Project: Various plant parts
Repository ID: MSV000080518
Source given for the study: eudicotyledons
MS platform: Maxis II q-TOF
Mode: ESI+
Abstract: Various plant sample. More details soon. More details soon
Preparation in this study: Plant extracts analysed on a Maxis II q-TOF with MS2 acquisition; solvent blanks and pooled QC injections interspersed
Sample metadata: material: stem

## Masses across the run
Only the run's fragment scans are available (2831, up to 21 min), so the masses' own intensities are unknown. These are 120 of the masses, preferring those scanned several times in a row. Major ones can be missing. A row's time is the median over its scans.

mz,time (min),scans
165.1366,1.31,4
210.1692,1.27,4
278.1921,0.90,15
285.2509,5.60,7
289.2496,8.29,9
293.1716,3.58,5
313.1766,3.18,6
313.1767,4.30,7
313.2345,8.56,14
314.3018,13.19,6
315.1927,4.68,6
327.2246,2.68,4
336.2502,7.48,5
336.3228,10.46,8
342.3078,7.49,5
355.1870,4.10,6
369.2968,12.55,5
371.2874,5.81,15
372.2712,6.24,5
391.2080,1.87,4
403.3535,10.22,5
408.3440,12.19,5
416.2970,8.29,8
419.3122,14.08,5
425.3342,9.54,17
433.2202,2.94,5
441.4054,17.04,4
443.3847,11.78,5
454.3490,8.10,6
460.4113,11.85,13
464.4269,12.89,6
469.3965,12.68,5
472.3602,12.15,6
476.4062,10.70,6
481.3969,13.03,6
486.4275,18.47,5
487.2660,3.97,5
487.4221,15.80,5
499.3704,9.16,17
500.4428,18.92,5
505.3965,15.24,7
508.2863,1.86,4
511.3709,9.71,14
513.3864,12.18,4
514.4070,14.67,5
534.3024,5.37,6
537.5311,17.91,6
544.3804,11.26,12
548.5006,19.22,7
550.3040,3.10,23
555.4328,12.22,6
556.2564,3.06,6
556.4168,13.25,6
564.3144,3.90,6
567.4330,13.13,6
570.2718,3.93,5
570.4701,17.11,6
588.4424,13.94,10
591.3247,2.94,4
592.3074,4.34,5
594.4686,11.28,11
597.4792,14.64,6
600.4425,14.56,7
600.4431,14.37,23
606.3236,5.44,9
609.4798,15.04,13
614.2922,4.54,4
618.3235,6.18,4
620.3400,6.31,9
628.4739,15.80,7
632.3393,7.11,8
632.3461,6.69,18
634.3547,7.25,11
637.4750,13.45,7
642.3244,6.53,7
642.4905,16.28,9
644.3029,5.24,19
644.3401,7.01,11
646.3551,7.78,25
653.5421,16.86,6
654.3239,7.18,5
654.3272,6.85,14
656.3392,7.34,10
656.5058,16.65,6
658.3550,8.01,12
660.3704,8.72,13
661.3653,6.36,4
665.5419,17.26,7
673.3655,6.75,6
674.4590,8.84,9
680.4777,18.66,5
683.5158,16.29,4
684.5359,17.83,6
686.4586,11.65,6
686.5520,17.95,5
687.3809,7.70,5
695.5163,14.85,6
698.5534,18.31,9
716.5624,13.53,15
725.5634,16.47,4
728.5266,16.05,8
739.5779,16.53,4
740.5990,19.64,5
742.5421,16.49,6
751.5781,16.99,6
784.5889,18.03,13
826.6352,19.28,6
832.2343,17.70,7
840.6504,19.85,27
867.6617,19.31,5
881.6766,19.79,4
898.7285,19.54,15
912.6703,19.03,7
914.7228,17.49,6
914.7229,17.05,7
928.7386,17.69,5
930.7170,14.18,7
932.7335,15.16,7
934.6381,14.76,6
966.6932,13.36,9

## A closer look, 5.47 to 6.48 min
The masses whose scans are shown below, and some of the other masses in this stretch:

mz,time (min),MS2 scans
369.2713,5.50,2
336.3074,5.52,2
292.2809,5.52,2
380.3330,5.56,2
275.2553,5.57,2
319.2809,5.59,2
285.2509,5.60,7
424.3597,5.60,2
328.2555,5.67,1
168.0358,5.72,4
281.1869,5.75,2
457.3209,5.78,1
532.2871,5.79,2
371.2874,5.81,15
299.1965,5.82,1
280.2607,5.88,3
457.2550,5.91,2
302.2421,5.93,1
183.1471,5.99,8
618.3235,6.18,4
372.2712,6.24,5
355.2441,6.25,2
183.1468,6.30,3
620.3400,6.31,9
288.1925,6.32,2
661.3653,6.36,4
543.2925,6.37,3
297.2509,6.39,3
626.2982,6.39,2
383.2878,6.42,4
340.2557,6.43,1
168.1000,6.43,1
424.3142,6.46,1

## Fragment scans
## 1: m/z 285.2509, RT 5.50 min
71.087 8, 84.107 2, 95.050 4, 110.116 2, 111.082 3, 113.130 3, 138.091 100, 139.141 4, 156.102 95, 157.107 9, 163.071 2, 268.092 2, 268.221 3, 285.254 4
Ion C16H33N2O2+, likely [M+NH4]+ of C16H29NO2; structure open. This scan alone may not settle the call. (p = 0.87).
Chance of each structure for C16H29NO2 [M+NH4]+:
  CCCCCCCCOC(=O)CCCCCCC#N (in silico) (0.12)
  CCCCC(CC)COC(=O)CCCCCCC#N (in silico) (0.05)
  something else (0.83)
Peak formulas, by exact mass:
  285.254: C16H33N2O2+ precursor
  156.102: C8H14NO2+
  138.091: C8H12NO+

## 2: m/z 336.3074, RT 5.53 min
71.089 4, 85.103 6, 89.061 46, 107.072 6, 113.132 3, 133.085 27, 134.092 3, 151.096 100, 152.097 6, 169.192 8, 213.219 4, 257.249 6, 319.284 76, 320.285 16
[M+NH4]+ of C18H38O4; probably Triethylene Glycol Monododecyl Ether, CCCCCCCCCCCCOCCOCCOCCO or a near isomer. (p = 0.74). Likely class: Organooxygen compounds. This scan alone may not settle the call.
Peak formulas, by exact mass:
  319.284: C18H39O4+ (NH3 lost)
  257.249: C16H33O2+
  151.096: C6H15O4+
  85.103: C6H13+

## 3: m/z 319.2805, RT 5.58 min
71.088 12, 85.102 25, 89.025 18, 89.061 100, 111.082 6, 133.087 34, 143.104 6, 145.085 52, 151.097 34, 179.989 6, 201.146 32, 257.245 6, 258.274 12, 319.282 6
Comes out with scan 2, and together they fit one molecule, C18H38O4, as [M+NH4]+ there and [M+H]+ here. Without that clue: Small ions: 111.082 C7H11O+, 89.061 C4H9O2+, 85.102 C6H13+. Possible markers: 89.061 (polyethylene glycol unit). Candidate ion formulas, none certain: C18H39O4+, score 0.13. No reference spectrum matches.

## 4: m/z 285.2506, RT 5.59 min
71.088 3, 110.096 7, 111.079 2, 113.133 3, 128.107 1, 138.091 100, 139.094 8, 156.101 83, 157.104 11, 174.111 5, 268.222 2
Ion C16H33N2O2+, likely [M+NH4]+ of C16H29NO2; structure open. (p = 0.94).
Chance of each structure for C16H29NO2 [M+NH4]+:
  CCCCCCCCOC(=O)CCCCCCC#N (in silico) (0.14)
  CCCCC(CC)COC(=O)CCCCCCC#N (in silico) (0.05)
  something else (0.81)
Peak formulas, by exact mass:
  156.101: C8H14NO2+
  138.091: C8H12NO+
  110.096: C7H12N+

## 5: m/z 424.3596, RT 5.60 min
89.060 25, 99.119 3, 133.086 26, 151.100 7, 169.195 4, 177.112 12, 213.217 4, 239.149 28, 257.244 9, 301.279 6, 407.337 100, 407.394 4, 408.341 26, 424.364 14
Tentatively Laureth-5, CCCCCCCCCCCCOCCOCCOCCOCCOCCO or a related isomer (C22H46O6, [M+NH4]+). (p = 0.59). Likely class: Organooxygen compounds.
Peak formulas, by exact mass:
  424.364: C22H50NO6+ precursor
  407.337: C22H47O6+ (NH3 lost)
  239.149: C10H23O6+
  169.195: C12H25+

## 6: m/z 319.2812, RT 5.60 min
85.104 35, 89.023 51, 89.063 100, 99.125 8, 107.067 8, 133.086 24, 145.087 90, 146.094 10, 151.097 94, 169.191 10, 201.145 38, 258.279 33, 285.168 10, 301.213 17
Comes out with scan 2, and the two masses fit one molecule, C18H38O4, as [M+NH4]+ there and [M+H]+ here. Without that clue: No formula scored well. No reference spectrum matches.

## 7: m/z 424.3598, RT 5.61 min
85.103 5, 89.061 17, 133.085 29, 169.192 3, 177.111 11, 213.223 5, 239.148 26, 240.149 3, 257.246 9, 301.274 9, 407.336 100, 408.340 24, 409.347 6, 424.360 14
Tentatively Laureth-5, CCCCCCCCCCCCOCCOCCOCCOCCOCCO or a related isomer (C22H46O6, [M+NH4]+). (p = 0.59). Likely class: Organooxygen compounds.
Peak formulas, by exact mass:
  424.360: C22H50NO6+ precursor
  407.336: C22H47O6+ (NH3 lost)
  239.148: C10H23O6+
  213.223: C14H29O+

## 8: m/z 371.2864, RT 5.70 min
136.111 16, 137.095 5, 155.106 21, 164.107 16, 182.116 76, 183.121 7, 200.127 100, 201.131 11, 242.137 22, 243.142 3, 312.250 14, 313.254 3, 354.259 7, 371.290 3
Ion C20H39N2O4+, likely [M+NH4]+ of C20H35NO4; structure open. (p = 0.97). Likely class: Fatty Acyls.
Peak formulas, by exact mass:
  371.290: C20H39N2O4+ precursor
  354.259: C20H36NO4+ (NH3 lost)
  312.250: C18H34NO3+ (C2H5NO lost)
  242.137: C12H20NO4+
  200.127: C10H18NO3+
  182.116: C10H16NO2+
  164.107: C10H14NO+
  155.106: C9H15O2+
  137.095: C9H13O+
  136.111: C9H14N+

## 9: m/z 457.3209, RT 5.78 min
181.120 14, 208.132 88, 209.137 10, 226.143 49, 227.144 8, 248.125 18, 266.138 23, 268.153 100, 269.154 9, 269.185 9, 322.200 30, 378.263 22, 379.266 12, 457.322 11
Ion C24H45N2O6+, likely [M+NH4]+ of C24H41NO6; structure open. (p = 0.82).
Peak formulas, by exact mass:
  457.322: C24H45N2O6+ precursor
  378.263: C22H36NO4+
  269.185: C14H25N2O3+
  268.153: C14H22NO4+
  226.143: C12H20NO3+
  208.132: C12H18NO2+

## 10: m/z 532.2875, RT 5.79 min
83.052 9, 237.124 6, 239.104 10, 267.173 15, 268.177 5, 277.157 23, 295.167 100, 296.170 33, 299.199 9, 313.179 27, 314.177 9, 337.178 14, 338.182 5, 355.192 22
Ion C29H42NO8+, likely [M+NH4]+ of C29H38O8; structure open. (p = 0.87). Likely class: Prenol lipids. This scan alone may not settle the call.
Peak formulas, by exact mass:
  355.192: C22H27O4+
  337.178: C22H25O3+
  313.179: C20H25O3+
  299.199: C20H27O2+
  295.167: C20H23O2+
  277.157: C20H21O+
  267.173: C19H23O+
  239.104: C16H15O2+
  237.124: C17H17O+

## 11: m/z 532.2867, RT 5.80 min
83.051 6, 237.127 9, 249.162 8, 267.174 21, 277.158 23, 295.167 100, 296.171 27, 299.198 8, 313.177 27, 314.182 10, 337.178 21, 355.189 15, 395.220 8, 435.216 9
Ion C29H42NO8+, likely [M+NH4]+ of C29H38O8; structure open. (p = 0.87). Likely class: Prenol lipids. This scan alone may not settle the call.
Peak formulas, by exact mass:
  435.216: C27H31O5+
  395.220: C25H31O4+
  355.189: C22H27O4+
  337.178: C22H25O3+
  313.177: C20H25O3+
  299.198: C20H27O2+
  295.167: C20H23O2+
  277.158: C20H21O+
  267.174: C19H23O+
  249.162: C19H21+
  237.127: C17H17O+

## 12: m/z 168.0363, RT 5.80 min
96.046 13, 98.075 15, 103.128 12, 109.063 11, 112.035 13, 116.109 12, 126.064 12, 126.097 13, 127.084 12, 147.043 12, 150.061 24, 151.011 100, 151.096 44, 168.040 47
Precursor loses NH3 to 151.011. Small ions: 96.046 C5H6NO+. No formula scored well. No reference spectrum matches.

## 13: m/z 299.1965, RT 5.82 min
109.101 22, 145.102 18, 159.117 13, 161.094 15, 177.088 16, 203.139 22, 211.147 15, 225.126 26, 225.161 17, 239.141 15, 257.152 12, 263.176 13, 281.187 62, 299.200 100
Composition C20H27O2+; not identified further. This scan alone may not settle the call. (p = 0.91).
Peak formulas, by exact mass:
  299.200: C20H27O2+ precursor
  281.187: C20H25O+ (H2O lost)
  263.176: C20H23+ (2 H2O lost)
  257.152: C17H21O2+ (C3H6 lost)
  239.141: C17H19O+ (C3H8O lost)
  225.126: C16H17O+ (C4H10O lost)
  211.147: C16H19+ (C4H8O2 lost)
  159.117: C12H15+
  145.102: C11H13+
  109.101: C8H13+

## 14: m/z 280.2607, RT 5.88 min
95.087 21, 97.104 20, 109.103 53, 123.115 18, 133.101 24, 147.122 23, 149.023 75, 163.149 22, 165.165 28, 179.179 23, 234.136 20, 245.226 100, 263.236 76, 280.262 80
Tentative composition C18H34NO+. (p = 0.68).
Peak formulas, by exact mass:
  280.262: C18H34NO+ precursor
  263.236: C18H31O+ (NH3 lost)
  245.226: C18H29+ (H2O + NH3 lost)
  179.179: C13H23+
  165.165: C12H21+
  163.149: C12H19+
  133.101: C10H13+
  123.115: C9H15+
  95.087: C7H11+

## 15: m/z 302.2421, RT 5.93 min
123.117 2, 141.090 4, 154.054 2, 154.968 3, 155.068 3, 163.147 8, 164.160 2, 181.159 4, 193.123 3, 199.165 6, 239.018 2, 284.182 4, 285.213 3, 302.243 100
Tentative composition C18H33NNaO+. Another ion of the same compound would help confirm this.

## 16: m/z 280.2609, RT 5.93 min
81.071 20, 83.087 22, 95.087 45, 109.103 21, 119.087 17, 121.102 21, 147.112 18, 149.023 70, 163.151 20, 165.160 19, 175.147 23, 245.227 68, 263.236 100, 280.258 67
Precursor loses NH3 to 263.236. No formula scored well. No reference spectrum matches.

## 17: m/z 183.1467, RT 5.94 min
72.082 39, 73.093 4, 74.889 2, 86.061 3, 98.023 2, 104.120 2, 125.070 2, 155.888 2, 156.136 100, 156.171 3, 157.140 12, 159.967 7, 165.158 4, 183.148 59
Ion C10H19N2O+, likely [M+H]+ of C10H18N2O; structure open. This scan alone may not settle the call. (p = 0.92).
Chance of each structure:
  N-(1-cyano-2-methylpropyl)-3-methylbutanamide, CC(C)CC(=O)NC(C#N)C(C)C as [M+H]+ (0.07)
  Valrocemide, CCCC(CCC)C(=O)NCC(N)=O as [M+H-H2O]+ (0.04)
  N-(1-cyano-2-methylpropyl)-2,2-dimethylpropanamide, CC(C)C(C#N)NC(=O)C(C)(C)C as [M+H]+ (0.03)
  something else (0.86)
Peak formulas, by exact mass:
  183.148: C10H19N2O+ precursor
  156.136: C9H18NO+ (HCN lost)
  72.082: C4H10N+

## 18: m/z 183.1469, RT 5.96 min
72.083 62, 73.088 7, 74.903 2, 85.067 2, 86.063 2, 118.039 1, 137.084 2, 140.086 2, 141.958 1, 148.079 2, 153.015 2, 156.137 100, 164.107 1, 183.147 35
Ion C10H19N2O+, likely [M+H]+ of C10H18N2O; structure open. This scan alone may not settle the call. (p = 0.92).
Chance of each structure:
  N-(1-cyano-2-methylpropyl)-3-methylbutanamide, CC(C)CC(=O)NC(C#N)C(C)C as [M+H]+ (0.07)
  Valrocemide, CCCC(CCC)C(=O)NCC(N)=O as [M+H-H2O]+ (0.04)
  N-(1-cyano-2-methylpropyl)-2,2-dimethylpropanamide, CC(C)C(C#N)NC(=O)C(C)(C)C as [M+H]+ (0.03)
  something else (0.86)
Peak formulas, by exact mass:
  183.147: C10H19N2O+ precursor
  156.137: C9H18NO+ (HCN lost)

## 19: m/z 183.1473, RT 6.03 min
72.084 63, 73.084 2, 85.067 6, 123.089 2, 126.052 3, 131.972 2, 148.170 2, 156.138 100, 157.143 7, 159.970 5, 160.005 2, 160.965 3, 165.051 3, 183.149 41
Ion C10H19N2O+, likely [M+H]+ of C10H18N2O; structure open. This scan alone may not settle the call. (p = 0.92).
Chance of each structure:
  N-(1-cyano-2-methylpropyl)-3-methylbutanamide, CC(C)CC(=O)NC(C#N)C(C)C as [M+H]+ (0.07)
  Valrocemide, CCCC(CCC)C(=O)NCC(N)=O as [M+H-H2O]+ (0.04)
  N-(1-cyano-2-methylpropyl)-2,2-dimethylpropanamide, CC(C)C(C#N)NC(=O)C(C)(C)C as [M+H]+ (0.03)
  something else (0.86)
Peak formulas, by exact mass:
  183.149: C10H19N2O+ precursor
  156.138: C9H18NO+ (HCN lost)

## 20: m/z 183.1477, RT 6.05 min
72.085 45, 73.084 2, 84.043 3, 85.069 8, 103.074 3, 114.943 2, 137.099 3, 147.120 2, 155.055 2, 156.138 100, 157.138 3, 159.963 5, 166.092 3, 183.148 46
Ion C10H19N2O+, likely [M+H]+ of C10H18N2O; structure open. This scan alone may not settle the call. (p = 0.92).
Chance of each structure:
  N-(1-cyano-2-methylpropyl)-3-methylbutanamide, CC(C)CC(=O)NC(C#N)C(C)C as [M+H]+ (0.07)
  Valrocemide, CCCC(CCC)C(=O)NCC(N)=O as [M+H-H2O]+ (0.04)
  N-(1-cyano-2-methylpropyl)-2,2-dimethylpropanamide, CC(C)C(C#N)NC(=O)C(C)(C)C as [M+H]+ (0.03)
  something else (0.86)
Peak formulas, by exact mass:
  183.148: C10H19N2O+ precursor
  156.138: C9H18NO+ (HCN lost)

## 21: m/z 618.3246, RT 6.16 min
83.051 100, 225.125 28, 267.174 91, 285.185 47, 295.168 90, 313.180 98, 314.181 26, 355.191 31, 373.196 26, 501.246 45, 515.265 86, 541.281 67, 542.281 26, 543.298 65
Small ions: 83.051 C5H7O+. Candidate ion formulas, none certain: C33H48NO10+, score 0.10. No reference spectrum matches.

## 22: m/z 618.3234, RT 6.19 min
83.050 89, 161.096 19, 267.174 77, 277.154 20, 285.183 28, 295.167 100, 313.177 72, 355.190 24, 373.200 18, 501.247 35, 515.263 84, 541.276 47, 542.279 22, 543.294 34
Precursor loses C2H5NO2 to 543.294. Candidate ion formulas, none certain: C40H44NO5+, score 0.10. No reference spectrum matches.

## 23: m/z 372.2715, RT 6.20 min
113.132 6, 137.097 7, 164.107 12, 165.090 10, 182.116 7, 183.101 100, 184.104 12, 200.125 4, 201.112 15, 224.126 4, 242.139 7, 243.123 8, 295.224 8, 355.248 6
Small ions: 113.132 C8H17+. Candidate ion formulas, none certain: C18H39NNaO5+, score 0.12. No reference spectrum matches.

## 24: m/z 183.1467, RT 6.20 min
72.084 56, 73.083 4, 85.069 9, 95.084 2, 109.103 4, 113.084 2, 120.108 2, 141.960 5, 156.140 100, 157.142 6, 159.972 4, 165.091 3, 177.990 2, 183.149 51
Ion C10H19N2O+, likely [M+H]+ of C10H18N2O; structure open. This scan alone may not settle the call. (p = 0.86).
Chance of each structure:
  N-(1-cyano-2-methylpropyl)-3-methylbutanamide, CC(C)CC(=O)NC(C#N)C(C)C as [M+H]+ (0.07)
  Valrocemide, CCCC(CCC)C(=O)NCC(N)=O as [M+H-H2O]+ (0.03)
  N-(1-cyano-2-methylpropyl)-2,2-dimethylpropanamide, CC(C)C(C#N)NC(=O)C(C)(C)C as [M+H]+ (0.03)
  something else (0.87)
Peak formulas, by exact mass:
  183.149: C10H19N2O+ precursor
  156.140: C9H18NO+ (HCN lost)

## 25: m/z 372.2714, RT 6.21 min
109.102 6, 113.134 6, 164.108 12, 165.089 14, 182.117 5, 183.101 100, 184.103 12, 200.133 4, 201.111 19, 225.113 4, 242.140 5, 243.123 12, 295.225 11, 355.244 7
Candidate ion formulas, none certain: C20H38NO5+, score 0.81. Under C20H38NO5+: assigned product ions: 355.244 C20H35O5+, 295.225 C18H31O3+, 243.123 C12H19O5+, 242.140 C12H20NO4+, 201.111 C10H17O4+, 183.101 C10H15O3+, 182.117 C10H16NO2+, 165.089 C10H13O2+, 164.108 C10H14NO+, 113.134 C8H17+, 109.102 C8H13+. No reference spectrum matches.

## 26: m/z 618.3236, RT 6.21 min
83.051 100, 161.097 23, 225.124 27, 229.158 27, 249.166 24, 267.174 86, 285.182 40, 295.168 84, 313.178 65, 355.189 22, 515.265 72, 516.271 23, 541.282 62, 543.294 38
Precursor loses C2H5NO2 to 543.294. Small ions: 83.051 C5H7O+. No formula scored well. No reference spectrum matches.

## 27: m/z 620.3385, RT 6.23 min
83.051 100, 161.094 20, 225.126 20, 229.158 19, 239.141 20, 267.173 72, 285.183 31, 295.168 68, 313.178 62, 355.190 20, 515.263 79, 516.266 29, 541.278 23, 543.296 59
Ion C33H50NO10+, likely [M+NH4]+ of C33H46O10; structure open. (p = 0.96). Likely class: Prenol lipids.
Peak formulas, by exact mass:
  543.296: C31H43O8+ (C2H7NO2 lost)
  541.278: C31H41O8+
  515.263: C29H39O8+
  355.190: C22H27O4+
  313.178: C20H25O3+
  295.168: C20H23O2+
  285.183: C19H25O2+
  267.173: C19H23O+
  239.141: C17H19O+
  229.158: C16H21O+
  225.126: C16H17O+
  161.094: C11H13O+

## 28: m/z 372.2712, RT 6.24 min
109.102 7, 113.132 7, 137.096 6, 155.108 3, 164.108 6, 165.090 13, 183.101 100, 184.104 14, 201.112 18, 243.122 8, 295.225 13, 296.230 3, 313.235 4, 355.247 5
Small ions: 113.132 C8H17+, 109.102 C8H13+. Candidate ion formulas, none certain: C20H38NO5+, score 0.40. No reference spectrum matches.

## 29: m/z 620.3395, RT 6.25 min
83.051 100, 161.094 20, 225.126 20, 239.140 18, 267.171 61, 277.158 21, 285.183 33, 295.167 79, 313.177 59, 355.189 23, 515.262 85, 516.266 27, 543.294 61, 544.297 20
Ion C33H50NO10+, likely [M+NH4]+ of C33H46O10; structure open. (p = 0.99). Likely class: Prenol lipids.
Peak formulas, by exact mass:
  543.294: C31H43O8+ (C2H7NO2 lost)
  515.262: C29H39O8+
  355.189: C22H27O4+
  313.177: C20H25O3+
  295.167: C20H23O2+
  285.183: C19H25O2+
  277.158: C20H21O+
  267.171: C19H23O+
  239.140: C17H19O+
  225.126: C16H17O+
  161.094: C11H13O+

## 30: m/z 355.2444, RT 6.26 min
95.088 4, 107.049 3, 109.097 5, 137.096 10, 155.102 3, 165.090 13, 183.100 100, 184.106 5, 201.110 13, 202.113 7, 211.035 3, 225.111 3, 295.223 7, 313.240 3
Candidate ion formulas, none certain: C20H35O5+, score 0.11; C18H36NaO5+, score 0.08. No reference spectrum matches.

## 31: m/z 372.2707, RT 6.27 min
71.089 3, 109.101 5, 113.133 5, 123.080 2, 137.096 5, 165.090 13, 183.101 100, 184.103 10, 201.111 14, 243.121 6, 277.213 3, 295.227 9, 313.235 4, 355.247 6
Small ions: 109.101 C8H13+. Candidate ion formulas, none certain: C20H38NO5+, score 0.34. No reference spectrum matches.

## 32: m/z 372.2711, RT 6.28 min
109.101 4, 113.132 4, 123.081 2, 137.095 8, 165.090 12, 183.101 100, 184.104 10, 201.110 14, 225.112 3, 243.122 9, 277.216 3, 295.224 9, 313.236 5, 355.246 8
Candidate ion formulas, none certain: C20H38NO5+, score 0.52; C18H39NNaO5+, score 0.09. The first would be C20H34O5 as [M+NH4]+. Under C20H38NO5+: assigned ions: 355.246 C20H35O5+, 313.236 C18H33O4+, 295.224 C18H31O3+, 243.122 C12H19O5+, 201.110 C10H17O4+, 183.101 C10H15O3+, 165.090 C10H13O2+, 137.095 C9H13O+, 113.132 C8H17+. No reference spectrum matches.

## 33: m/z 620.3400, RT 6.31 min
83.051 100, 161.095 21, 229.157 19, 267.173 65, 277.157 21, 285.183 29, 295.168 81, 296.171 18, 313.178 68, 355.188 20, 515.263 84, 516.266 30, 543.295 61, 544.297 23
Ion C33H50NO10+, likely [M+NH4]+ of C33H46O10; structure open. (p = 0.99). Likely class: Prenol lipids.
Peak formulas, by exact mass:
  543.295: C31H43O8+ (C2H7NO2 lost)
  515.263: C29H39O8+
  355.188: C22H27O4+
  313.178: C20H25O3+
  295.168: C20H23O2+
  285.183: C19H25O2+
  277.157: C20H21O+
  267.173: C19H23O+
  229.157: C16H21O+
  161.095: C11H13O+

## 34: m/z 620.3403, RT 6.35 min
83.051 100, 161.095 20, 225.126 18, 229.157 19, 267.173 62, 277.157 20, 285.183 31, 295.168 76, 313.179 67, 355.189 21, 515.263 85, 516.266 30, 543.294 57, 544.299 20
Ion C33H50NO10+, likely [M+NH4]+ of C33H46O10; structure open. (p = 0.99). Likely class: Prenol lipids.
Peak formulas, by exact mass:
  543.294: C31H43O8+ (C2H7NO2 lost)
  515.263: C29H39O8+
  355.189: C22H27O4+
  313.179: C20H25O3+
  295.168: C20H23O2+
  285.183: C19H25O2+
  277.157: C20H21O+
  267.173: C19H23O+
  229.157: C16H21O+
  225.126: C16H17O+
  161.095: C11H13O+

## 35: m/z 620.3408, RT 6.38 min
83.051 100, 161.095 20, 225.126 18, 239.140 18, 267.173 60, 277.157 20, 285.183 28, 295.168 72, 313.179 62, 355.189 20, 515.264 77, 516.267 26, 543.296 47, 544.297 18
Ion C33H50NO10+, likely [M+NH4]+ of C33H46O10; structure open. (p = 0.99). Likely class: Prenol lipids.
Peak formulas, by exact mass:
  543.296: C31H43O8+ (C2H7NO2 lost)
  515.264: C29H39O8+
  355.189: C22H27O4+
  313.179: C20H25O3+
  295.168: C20H23O2+
  285.183: C19H25O2+
  277.157: C20H21O+
  267.173: C19H23O+
  239.140: C17H19O+
  225.126: C16H17O+
  161.095: C11H13O+

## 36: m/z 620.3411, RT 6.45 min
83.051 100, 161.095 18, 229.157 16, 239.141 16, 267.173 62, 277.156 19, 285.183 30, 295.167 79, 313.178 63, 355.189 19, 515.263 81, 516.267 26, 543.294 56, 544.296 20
Ion C33H50NO10+, likely [M+NH4]+ of C33H46O10; structure open. (p = 0.99). Likely class: Prenol lipids.
Peak formulas, by exact mass:
  543.294: C31H43O8+ (C2H7NO2 lost)
  515.263: C29H39O8+
  355.189: C22H27O4+
  313.178: C20H25O3+
  295.167: C20H23O2+
  285.183: C19H25O2+
  277.156: C20H21O+
  267.173: C19H23O+
  239.141: C17H19O+
  229.157: C16H21O+
  161.095: C11H13O+

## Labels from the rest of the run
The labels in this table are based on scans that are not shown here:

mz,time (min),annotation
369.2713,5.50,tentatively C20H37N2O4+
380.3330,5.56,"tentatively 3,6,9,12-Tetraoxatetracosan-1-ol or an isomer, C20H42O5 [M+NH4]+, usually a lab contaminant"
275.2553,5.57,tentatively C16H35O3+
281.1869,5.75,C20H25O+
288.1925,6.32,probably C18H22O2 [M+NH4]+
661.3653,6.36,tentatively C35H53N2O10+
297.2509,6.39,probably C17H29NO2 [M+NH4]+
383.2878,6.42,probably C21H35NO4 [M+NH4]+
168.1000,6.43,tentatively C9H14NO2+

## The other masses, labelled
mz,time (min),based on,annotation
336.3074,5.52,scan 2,"likely Triethylene Glycol Monododecyl Ether or an isomer, C18H38O4 [M+NH4]+, usually a lab contaminant"
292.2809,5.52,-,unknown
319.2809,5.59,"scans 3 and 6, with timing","probably [M+H]+ of the molecule that gives 336.3074 (likely Triethylene Glycol Monododecyl Ether or an isomer), usually a lab contaminant"
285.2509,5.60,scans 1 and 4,probably C16H29NO2 [M+NH4]+
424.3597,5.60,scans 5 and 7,"tentatively Laureth-5 or an isomer, C22H46O6 [M+NH4]+, usually a lab contaminant"
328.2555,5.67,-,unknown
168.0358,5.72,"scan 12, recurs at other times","unknown (perhaps background, or a peak's tail)"
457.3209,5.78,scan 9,probably C24H41NO6 [M+NH4]+
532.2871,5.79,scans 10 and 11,probably C29H38O8 [M+NH4]+
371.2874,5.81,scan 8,probably C20H35NO4 [M+NH4]+
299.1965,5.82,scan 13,probably C20H27O2+
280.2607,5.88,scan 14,tentatively C18H34NO+
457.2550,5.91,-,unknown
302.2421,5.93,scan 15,tentatively C18H33NNaO+
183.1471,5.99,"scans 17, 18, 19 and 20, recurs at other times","probably C10H18N2O [M+H]+ (perhaps background, or a peak's tail)"
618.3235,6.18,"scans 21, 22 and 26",unknown
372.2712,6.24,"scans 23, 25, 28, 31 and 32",unknown
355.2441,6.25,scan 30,unknown
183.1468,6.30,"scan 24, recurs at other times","probably C10H18N2O [M+H]+ (perhaps background, or a peak's tail)"
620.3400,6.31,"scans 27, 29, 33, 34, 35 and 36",probably C33H46O10 [M+NH4]+
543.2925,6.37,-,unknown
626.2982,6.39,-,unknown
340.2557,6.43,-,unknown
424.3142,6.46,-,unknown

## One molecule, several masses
- At 5.52 min, 2 masses probably come from one molecule, likely Triethylene Glycol Monododecyl Ether or an isomer (C18H38O4), usually a lab contaminant: 336.3074 [M+NH4]+ and 319.2809 [M+H]+.